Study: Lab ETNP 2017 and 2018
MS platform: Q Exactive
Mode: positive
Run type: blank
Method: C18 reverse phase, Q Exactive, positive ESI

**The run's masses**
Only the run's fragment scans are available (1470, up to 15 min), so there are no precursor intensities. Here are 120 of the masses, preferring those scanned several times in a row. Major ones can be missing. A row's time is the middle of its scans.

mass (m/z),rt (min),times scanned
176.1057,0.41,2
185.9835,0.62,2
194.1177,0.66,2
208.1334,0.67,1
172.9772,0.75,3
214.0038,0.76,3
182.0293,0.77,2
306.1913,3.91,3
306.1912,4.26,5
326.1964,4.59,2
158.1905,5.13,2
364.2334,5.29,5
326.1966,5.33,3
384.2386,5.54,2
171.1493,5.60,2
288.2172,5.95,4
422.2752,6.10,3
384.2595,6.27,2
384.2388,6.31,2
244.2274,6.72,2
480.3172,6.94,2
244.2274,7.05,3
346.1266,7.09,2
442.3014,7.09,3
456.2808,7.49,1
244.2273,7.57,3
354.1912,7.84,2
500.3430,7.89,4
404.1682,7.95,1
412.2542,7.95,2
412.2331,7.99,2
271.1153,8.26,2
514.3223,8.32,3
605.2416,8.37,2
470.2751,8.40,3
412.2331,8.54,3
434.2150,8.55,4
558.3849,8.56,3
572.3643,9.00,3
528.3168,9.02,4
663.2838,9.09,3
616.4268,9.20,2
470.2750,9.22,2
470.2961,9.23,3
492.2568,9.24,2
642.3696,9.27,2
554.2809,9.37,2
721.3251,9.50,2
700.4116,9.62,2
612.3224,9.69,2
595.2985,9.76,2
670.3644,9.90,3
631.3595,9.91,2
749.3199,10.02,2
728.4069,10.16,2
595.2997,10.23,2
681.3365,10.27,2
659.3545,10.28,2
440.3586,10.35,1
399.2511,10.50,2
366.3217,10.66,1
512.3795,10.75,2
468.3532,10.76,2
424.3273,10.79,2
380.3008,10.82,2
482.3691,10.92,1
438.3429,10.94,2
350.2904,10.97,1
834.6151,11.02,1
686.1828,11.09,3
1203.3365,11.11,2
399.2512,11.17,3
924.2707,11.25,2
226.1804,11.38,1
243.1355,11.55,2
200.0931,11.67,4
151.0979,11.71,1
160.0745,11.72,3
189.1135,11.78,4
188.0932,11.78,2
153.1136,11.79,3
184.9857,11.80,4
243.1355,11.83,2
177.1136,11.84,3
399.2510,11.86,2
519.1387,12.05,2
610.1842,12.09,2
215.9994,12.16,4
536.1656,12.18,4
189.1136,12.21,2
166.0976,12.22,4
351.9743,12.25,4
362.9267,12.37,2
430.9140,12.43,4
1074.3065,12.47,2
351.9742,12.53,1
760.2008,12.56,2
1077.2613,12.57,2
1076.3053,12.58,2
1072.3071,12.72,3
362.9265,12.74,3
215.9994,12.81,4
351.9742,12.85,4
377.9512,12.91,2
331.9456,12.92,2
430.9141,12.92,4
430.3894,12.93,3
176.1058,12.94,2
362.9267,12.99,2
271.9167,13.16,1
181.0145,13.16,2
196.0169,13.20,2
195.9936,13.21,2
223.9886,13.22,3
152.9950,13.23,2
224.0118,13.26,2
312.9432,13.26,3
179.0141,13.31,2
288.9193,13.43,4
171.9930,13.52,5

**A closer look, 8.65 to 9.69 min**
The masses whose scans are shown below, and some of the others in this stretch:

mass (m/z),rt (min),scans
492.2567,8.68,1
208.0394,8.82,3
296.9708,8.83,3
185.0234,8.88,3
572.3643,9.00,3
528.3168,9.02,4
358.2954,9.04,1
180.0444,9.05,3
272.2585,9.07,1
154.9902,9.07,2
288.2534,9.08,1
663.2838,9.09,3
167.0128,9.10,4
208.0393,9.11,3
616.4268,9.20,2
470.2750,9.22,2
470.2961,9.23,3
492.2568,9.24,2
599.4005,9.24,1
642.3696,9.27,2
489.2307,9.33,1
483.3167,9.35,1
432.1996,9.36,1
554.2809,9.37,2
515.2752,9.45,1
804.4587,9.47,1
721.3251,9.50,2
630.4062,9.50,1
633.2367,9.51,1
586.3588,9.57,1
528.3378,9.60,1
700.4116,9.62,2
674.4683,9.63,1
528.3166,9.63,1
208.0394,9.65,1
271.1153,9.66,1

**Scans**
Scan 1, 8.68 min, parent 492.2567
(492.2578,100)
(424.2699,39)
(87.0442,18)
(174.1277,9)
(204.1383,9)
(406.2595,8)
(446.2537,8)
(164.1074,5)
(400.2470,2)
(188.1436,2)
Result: Ranked ion formulas (unconfirmed): C24H39NNaO8+, score 0.57. If right, neutral C24H39NO8, [M+Na]+. Assuming C24H39NNaO8+: peaks explained: 424.2699 C23H38NO6+, 406.2595 C23H36NO5+, 400.2470 C22H35NNaO4+, 204.1383 C13H18NO+, 188.1436 C13H18N+, 174.1277 C12H16N+, 164.1074 C10H14NO+, 87.0442 C4H7O2+.

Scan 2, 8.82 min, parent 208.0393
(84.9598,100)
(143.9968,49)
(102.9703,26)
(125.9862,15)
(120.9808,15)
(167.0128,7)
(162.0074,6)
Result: Likely calcium adduct ion: CaC7H10N3O2+. Confidence 0.80.

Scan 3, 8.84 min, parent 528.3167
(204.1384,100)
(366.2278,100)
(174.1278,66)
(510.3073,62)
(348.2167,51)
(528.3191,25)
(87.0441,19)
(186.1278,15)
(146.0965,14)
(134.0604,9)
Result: Precursor ion composition C27H46NO9+; no structure assigned.
Peak assignments:
  m/z 87.0441 C4H7O2+
  m/z 134.0604 C8H8NO+
  m/z 146.0965 C10H12N+
  m/z 174.1278 C12H16N+
  m/z 186.1278 C13H16N+
  m/z 204.1384 C13H18NO+
  m/z 348.2167 C20H30NO4+ (C7H16O5 lost)
  m/z 366.2278 C20H32NO5+ (C7H14O4 lost)
  m/z 510.3073 C27H44NO8+ (H2O lost)
  m/z 528.3191 precursor

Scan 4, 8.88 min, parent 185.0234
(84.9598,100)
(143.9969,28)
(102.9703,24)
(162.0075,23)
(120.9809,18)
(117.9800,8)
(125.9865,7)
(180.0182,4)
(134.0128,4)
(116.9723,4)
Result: Likely calcium adduct ion: CaC5H9N2O3+. Confidence 0.93.

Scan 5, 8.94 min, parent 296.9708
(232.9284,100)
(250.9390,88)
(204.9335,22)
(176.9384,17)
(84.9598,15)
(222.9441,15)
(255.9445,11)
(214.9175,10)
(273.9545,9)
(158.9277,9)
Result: Likely inorganic or metal-containing ion. Confidence 0.80.

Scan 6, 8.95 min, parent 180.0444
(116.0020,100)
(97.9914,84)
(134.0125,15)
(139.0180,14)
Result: Likely calcium adduct ion: CaC6H10N3O+. Confidence 0.90.

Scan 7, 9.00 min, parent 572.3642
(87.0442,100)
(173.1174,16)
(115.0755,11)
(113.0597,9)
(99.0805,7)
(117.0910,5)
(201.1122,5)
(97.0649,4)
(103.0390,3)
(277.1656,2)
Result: Ion C26H54NO12+, likely [M+NH4]+ of C26H50O12; structure open. Confidence 0.86.
Peak assignments:
  m/z 87.0442 C4H7O2+
  m/z 99.0805 C6H11O+
  m/z 113.0597 C6H9O2+
  m/z 115.0755 C6H11O2+
  m/z 117.0910 C6H13O2+
  m/z 173.1174 C9H17O3+
  m/z 201.1122 C10H17O4+

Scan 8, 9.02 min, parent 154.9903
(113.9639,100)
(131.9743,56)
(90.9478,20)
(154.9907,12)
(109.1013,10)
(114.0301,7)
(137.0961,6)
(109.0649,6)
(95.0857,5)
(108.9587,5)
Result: Likely iron adduct ion: FeC4H7N2O+. Confidence 0.92.

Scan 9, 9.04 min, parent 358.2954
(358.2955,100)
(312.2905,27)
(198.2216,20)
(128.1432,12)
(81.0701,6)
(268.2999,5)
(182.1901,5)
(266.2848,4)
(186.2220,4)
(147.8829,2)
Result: The ion is C20H40NO4+. Confidence 0.94. Likely class: Carboxylic acids and derivatives.
Peak assignments:
  m/z 81.0701 C6H9+
  m/z 128.1432 C8H18N+
  m/z 182.1901 C12H24N+ (C8H16O4 lost)
  m/z 186.2220 C12H28N+ (C8H12O4 lost)
  m/z 198.2216 C13H28N+ (C7H12O4 lost)
  m/z 266.2848 C18H36N+ (C2H4O4 lost)
  m/z 268.2999 C18H38N+ (C2H2O4 lost)
  m/z 312.2905 C19H38NO2+ (CH2O2 lost)
  m/z 358.2955 precursor

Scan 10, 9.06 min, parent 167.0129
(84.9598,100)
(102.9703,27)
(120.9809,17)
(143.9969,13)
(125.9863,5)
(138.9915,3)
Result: Likely inorganic or metal-containing ion. Confidence 0.80.

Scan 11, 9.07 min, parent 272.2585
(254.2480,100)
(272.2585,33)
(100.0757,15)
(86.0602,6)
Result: Ion C16H34NO2+, likely [M+H]+ of C16H33NO2; structure open. Confidence 0.81.
Peak assignments:
  m/z 86.0602 C4H8NO+ (C12H26O lost)
  m/z 100.0757 C5H10NO+ (C11H24O lost)
  m/z 254.2480 C16H32NO+ (H2O lost)
  m/z 272.2585 precursor
Candidates for C16H33NO2 [M+H]+, with the chance of each:
  0.11 CCCCCCCCCCCCN1CCOC(O)C1 (in silico)
  0.89 other

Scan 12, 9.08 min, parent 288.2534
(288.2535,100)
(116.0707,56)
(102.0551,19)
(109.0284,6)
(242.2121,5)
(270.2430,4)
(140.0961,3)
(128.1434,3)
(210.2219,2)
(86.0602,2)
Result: Tentatively 2-(dodecylamino)-3-hydroxybutanoic acid, CCCCCCCCCCCCNC(C(=O)O)C(C)O or a related isomer (C16H33NO3, [M+H]+). Confidence 0.58.
Peak assignments:
  m/z 102.0551 C4H8NO2+ (C12H26O lost)
  m/z 116.0707 C5H10NO2+ (C11H24O lost)
  m/z 128.1434 C8H18N+ (C8H16O3 lost)
  m/z 242.2121 C14H28NO2+ (C2H6O lost)
  m/z 270.2430 C16H32NO2+ (H2O lost)
  m/z 288.2535 precursor

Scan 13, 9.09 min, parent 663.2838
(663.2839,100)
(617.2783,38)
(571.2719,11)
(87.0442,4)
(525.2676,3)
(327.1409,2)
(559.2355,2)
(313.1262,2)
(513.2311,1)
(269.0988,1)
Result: Best ion formula, uncertain: C28H48NaO16+. Confidence 0.57.
Peak assignments:
  m/z 87.0442 C4H7O2+
  m/z 313.1262 C13H22NaO7+
  m/z 327.1409 C14H24NaO7+
  m/z 525.2676 C25H42NaO10+ (C3H6O6 lost)
  m/z 559.2355 C24H40NaO13+ (C4H8O3 lost)
  m/z 571.2719 C26H44NaO12+ (C2H4O4 lost)
  m/z 617.2783 C27H46NaO14+ (CH2O2 lost)
  m/z 663.2839 precursor

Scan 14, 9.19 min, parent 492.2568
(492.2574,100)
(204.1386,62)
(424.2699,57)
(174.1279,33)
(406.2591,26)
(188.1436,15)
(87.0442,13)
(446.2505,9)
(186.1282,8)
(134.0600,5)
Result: Ion C24H39NNaO8+, likely [M+Na]+ of C24H39NO8; structure open. Another ion of the same compound would help confirm this. Confidence 0.77.
Peak assignments:
  m/z 87.0442 C4H7O2+
  m/z 134.0600 C8H8NO+
  m/z 174.1279 C12H16N+
  m/z 186.1282 C13H16N+
  m/z 188.1436 C13H18N+
  m/z 204.1386 C13H18NO+
  m/z 406.2591 C23H36NO5+ (CH3NaO3 lost)
  m/z 424.2699 C23H38NO6+ (CHNaO2 lost)
  m/z 446.2505 C23H37NNaO6+ (CH2O2 lost)
  m/z 492.2574 precursor

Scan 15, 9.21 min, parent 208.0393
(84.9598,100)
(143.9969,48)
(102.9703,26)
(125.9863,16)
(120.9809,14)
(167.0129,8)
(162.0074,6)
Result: Likely calcium adduct ion: CaC7H10N3O2+. Confidence 0.80.

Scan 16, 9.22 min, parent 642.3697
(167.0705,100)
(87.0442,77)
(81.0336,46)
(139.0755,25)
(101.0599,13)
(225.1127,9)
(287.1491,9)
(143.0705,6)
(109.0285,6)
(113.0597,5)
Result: Ranked ion formulas (unconfirmed): C29H56NO14+, score 0.86. If right, neutral C29H52O14, [M+NH4]+. Assuming C29H56NO14+: peaks explained: 287.1491 C14H23O6+, 225.1127 C12H17O4+, 167.0705 C9H11O3+, 143.0705 C7H11O3+, 139.0755 C8H11O2+, 113.0597 C6H9O2+, 109.0285 C6H5O2+, 101.0599 C5H9O2+, 87.0442 C4H7O2+, 81.0336 C5H5O+.

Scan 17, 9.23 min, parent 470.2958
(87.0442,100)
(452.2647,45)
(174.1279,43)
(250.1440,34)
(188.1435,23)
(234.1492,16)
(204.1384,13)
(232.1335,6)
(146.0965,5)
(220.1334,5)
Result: Best ion formula, uncertain: C21H44NO10+. Confidence 0.77.
Peak assignments:
  m/z 87.0442 C4H7O2+
  m/z 174.1279 C12H16N+
  m/z 188.1435 C13H18N+
  m/z 204.1384 C13H18NO+
  m/z 220.1334 C13H18NO2+
  m/z 232.1335 C14H18NO2+
  m/z 234.1492 C14H20NO2+
  m/z 250.1440 C14H20NO3+

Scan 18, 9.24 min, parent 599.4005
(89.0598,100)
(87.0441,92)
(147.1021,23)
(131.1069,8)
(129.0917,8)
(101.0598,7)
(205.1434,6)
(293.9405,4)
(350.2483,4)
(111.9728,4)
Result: The ion is C29H59O12+. Another ion of the same compound would help confirm this. Confidence 0.95.
Peak assignments:
  m/z 87.0441 C4H7O2+
  m/z 89.0598 C4H9O2+
  m/z 101.0598 C5H9O2+
  m/z 129.0917 C7H13O2+
  m/z 131.1069 C7H15O2+
  m/z 147.1021 C7H15O3+
  m/z 205.1434 C10H21O4+

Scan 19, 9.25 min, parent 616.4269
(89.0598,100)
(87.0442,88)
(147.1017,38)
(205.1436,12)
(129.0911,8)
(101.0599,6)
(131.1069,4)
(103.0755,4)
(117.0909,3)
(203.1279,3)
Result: Ion C29H62NO12+, likely [M+NH4]+ of C29H58O12; structure open. Confidence 0.96.
Peak assignments:
  m/z 87.0442 C4H7O2+
  m/z 89.0598 C4H9O2+
  m/z 101.0599 C5H9O2+
  m/z 103.0755 C5H11O2+
  m/z 129.0911 C7H13O2+
  m/z 131.1069 C7H15O2+
  m/z 147.1017 C7H15O3+
  m/z 205.1436 C10H21O4+

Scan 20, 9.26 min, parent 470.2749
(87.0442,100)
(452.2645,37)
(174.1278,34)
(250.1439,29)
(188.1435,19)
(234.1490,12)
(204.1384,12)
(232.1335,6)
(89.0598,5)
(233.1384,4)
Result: Comes out with scan 14, and the two masses fit one molecule, C24H39NO8, as [M+Na]+ there and [M+H]+ here. So this ion is probably C24H40NO8+.
Peak assignments:
  m/z 87.0442 C4H7O2+
  m/z 89.0598 C4H9O2+
  m/z 174.1278 C12H16N+
  m/z 188.1435 C13H18N+
  m/z 204.1384 C13H18NO+
  m/z 232.1335 C14H18NO2+
  m/z 234.1490 C14H20NO2+
  m/z 250.1439 C14H20NO3+
  m/z 452.2645 C24H38NO7+ (H2O lost)

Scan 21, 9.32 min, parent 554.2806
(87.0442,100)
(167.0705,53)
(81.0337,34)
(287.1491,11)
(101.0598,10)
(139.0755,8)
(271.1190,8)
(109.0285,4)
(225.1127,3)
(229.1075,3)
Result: Ion C24H44NO13+, likely [M+NH4]+ of C24H40O13; structure open. Confidence 0.86.
Peak assignments:
  m/z 81.0337 C5H5O+
  m/z 87.0442 C4H7O2+
  m/z 101.0598 C5H9O2+
  m/z 139.0755 C8H11O2+
  m/z 167.0705 C9H11O3+
  m/z 287.1491 C14H23O6+

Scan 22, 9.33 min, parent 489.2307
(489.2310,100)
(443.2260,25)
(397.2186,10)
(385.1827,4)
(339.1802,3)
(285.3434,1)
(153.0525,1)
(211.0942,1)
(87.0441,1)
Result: Losses from the precursor: CH2O2 to 443.2260. Ranked ion formulas (unconfirmed): C21H38NaO11+, score 0.75. If right, neutral C21H38O11, [M+Na]+. Assuming C21H38NaO11+: peaks explained: 443.2260 C20H36NaO9+, 397.2186 C19H34NaO7+, 385.1827 C17H30NaO8+, 339.1802 C18H27O6+, 211.0942 C9H16NaO4+, 153.0525 C6H10NaO3+, 87.0441 C4H7O2+.

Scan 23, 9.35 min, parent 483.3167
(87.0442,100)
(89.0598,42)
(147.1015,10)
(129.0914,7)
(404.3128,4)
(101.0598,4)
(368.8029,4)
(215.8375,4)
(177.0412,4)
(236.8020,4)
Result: Ion C23H47O10+, likely [M+H]+ of C23H46O10; structure open. Confidence 0.72.
Peak assignments:
  m/z 87.0442 C4H7O2+
  m/z 89.0598 C4H9O2+
  m/z 101.0598 C5H9O2+
  m/z 129.0914 C7H13O2+
  m/z 147.1015 C7H15O3+

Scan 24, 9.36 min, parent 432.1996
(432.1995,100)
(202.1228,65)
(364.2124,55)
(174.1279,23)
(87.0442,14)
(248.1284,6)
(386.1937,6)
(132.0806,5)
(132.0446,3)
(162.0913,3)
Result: Ion C21H31NNaO7+, likely [M+Na]+ of C21H31NO7; structure open. Another ion of the same compound would help confirm this. Confidence 0.77.
Peak assignments:
  m/z 87.0442 C4H7O2+
  m/z 132.0446 C8H6NO+
  m/z 132.0806 C9H10N+
  m/z 162.0913 C10H12NO+
  m/z 174.1279 C12H16N+
  m/z 202.1228 C13H16NO+
  m/z 248.1284 C14H18NO3+ (C7H13NaO4 lost)
  m/z 364.2124 C20H30NO5+ (CHNaO2 lost)
  m/z 386.1937 C20H29NNaO5+ (CH2O2 lost)
  m/z 432.1995 precursor

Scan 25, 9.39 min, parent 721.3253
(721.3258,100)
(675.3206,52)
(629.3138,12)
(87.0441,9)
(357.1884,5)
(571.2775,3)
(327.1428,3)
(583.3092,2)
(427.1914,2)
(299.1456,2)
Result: Losses from the precursor: CH2O2 to 675.3206.

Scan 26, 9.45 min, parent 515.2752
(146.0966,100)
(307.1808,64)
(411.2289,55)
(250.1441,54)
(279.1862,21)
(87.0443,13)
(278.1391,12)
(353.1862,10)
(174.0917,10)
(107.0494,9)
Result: Ranked ion formulas (unconfirmed): C28H39N2O7+, score 0.47.

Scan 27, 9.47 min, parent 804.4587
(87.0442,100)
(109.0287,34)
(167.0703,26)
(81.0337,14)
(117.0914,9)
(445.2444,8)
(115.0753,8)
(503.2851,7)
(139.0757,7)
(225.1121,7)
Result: No confident match or formula.

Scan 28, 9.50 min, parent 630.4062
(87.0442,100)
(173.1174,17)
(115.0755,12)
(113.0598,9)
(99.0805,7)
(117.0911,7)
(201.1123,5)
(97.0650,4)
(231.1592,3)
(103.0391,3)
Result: Ion C29H60NO13+, likely [M+NH4]+ of C29H56O13; structure open. Confidence 0.91.
Peak assignments:
  m/z 87.0442 C4H7O2+
  m/z 99.0805 C6H11O+
  m/z 113.0598 C6H9O2+
  m/z 115.0755 C6H11O2+
  m/z 117.0911 C6H13O2+
  m/z 173.1174 C9H17O3+
  m/z 201.1123 C10H17O4+

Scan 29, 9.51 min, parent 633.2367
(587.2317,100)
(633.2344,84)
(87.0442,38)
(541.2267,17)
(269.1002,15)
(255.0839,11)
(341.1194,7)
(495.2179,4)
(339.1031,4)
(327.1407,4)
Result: Losses from the precursor: CH2O2 to 587.2317.

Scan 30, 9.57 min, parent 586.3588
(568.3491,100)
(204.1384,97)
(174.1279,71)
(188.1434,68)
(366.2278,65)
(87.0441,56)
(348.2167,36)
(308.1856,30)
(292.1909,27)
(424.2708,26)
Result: Best ion formula, uncertain: C30H52NO10+. Confidence 0.65.
Peak assignments:
  m/z 87.0441 C4H7O2+
  m/z 174.1279 C12H16N+
  m/z 188.1434 C13H18N+
  m/z 204.1384 C13H18NO+
  m/z 292.1909 C17H26NO3+
  m/z 308.1856 C17H26NO4+
  m/z 348.2167 C20H30NO4+
  m/z 366.2278 C20H32NO5+
  m/z 424.2708 C23H38NO6+ (C7H14O4 lost)
  m/z 568.3491 C30H50NO9+ (H2O lost)

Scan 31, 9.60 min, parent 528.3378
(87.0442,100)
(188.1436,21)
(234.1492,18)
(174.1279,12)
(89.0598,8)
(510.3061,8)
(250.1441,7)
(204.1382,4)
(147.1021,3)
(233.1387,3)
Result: The ion is C24H50NO11+. Confidence 0.94.
Peak assignments:
  m/z 87.0442 C4H7O2+
  m/z 89.0598 C4H9O2+
  m/z 174.1279 C12H16N+
  m/z 188.1436 C13H18N+
  m/z 204.1382 C13H18NO+
  m/z 234.1492 C14H20NO2+
  m/z 250.1441 C14H20NO3+

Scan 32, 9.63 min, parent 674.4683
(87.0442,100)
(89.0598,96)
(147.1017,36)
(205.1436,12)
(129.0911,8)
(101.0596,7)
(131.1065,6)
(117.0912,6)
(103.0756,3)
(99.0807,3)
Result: Best ion formula, uncertain: C32H68NO13+. Confidence 0.51.
Peak assignments:
  m/z 87.0442 C4H7O2+
  m/z 89.0598 C4H9O2+
  m/z 101.0596 C5H9O2+
  m/z 117.0912 C6H13O2+
  m/z 129.0911 C7H13O2+
  m/z 131.1065 C7H15O2+
  m/z 147.1017 C7H15O3+
  m/z 205.1436 C10H21O4+

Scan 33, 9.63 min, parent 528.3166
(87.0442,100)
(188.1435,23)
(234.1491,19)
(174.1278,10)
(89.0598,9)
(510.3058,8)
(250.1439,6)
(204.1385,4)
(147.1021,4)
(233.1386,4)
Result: Best ion formula, uncertain: C27H46NO9+. Confidence 0.77.
Peak assignments:
  m/z 87.0442 C4H7O2+
  m/z 89.0598 C4H9O2+
  m/z 147.1021 C7H15O3+
  m/z 174.1278 C12H16N+
  m/z 188.1435 C13H18N+
  m/z 204.1385 C13H18NO+
  m/z 234.1491 C14H20NO2+
  m/z 250.1439 C14H20NO3+
  m/z 510.3058 C27H44NO8+ (H2O lost)

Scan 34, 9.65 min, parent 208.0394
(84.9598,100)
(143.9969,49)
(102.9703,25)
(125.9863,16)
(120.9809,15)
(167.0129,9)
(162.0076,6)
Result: Likely calcium adduct ion: CaC7H10N3O2+. Confidence 0.80.

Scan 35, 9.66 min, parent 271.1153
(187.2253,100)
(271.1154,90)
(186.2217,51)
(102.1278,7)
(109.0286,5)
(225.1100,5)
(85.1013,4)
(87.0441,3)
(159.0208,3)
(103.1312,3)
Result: Best ion formula, uncertain: C11H20NaO6+. Another ion of the same compound would help confirm this.

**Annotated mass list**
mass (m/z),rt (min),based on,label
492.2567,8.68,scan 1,unlabelled
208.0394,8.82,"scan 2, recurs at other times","probably a calcium adduct ion (perhaps background, or a peak's tail)"
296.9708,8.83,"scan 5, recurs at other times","probably an inorganic or metal-containing ion (perhaps background, or a peak's tail)"
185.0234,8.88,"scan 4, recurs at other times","probably a calcium adduct ion (perhaps background, or a peak's tail)"
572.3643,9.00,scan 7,probably C26H50O12 [M+NH4]+
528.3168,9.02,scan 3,C27H46NO9+
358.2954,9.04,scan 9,C20H40NO4+
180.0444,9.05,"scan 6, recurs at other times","probably a calcium adduct ion (perhaps background, or a peak's tail)"
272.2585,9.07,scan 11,probably C16H33NO2 [M+H]+
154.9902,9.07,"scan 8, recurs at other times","probably an iron adduct ion (perhaps background, or a peak's tail)"
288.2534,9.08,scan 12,"tentatively 2-(dodecylamino)-3-hydroxybutanoic acid or an isomer, C16H33NO3 [M+H]+"
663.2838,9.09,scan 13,tentatively C28H48NaO16+
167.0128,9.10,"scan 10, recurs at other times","probably an inorganic or metal-containing ion (perhaps background, or a peak's tail)"
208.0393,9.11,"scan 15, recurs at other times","probably a calcium adduct ion (perhaps background, or a peak's tail)"
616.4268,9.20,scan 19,probably C29H58O12 [M+NH4]+
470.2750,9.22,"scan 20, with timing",probably [M+H]+ of the molecule that gives 492.2568 (C24H39NO8)
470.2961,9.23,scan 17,tentatively C21H44NO10+
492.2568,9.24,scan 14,probably C24H39NO8 [M+Na]+
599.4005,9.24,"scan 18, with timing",probably [M+H]+ of the molecule that gives 616.4268 (C29H58O12)
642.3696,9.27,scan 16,unlabelled
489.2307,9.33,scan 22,unlabelled
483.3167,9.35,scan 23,probably C23H46O10 [M+H]+
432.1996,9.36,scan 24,probably C21H31NO7 [M+Na]+
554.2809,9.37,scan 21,probably C24H40O13 [M+NH4]+
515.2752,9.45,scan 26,unlabelled
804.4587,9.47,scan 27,unlabelled
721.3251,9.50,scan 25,unlabelled
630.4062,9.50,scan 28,probably C29H56O13 [M+NH4]+
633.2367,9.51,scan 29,unlabelled
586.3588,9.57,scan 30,tentatively C30H52NO10+
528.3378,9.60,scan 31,C24H50NO11+
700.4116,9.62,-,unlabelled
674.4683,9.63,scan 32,tentatively C32H68NO13+
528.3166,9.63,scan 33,tentatively C27H46NO9+
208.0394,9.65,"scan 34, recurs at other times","probably a calcium adduct ion (perhaps background, or a peak's tail)"
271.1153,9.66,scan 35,tentatively C11H20NaO6+

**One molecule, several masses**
- At 9.20 min, 2 masses probably come from one molecule, C29H58O12: 616.4268 [M+NH4]+ and 599.4005 [M+H]+.
- At 9.24 min, 2 masses probably come from one molecule, C24H39NO8: 492.2568 [M+Na]+ and 470.2750 [M+H]+.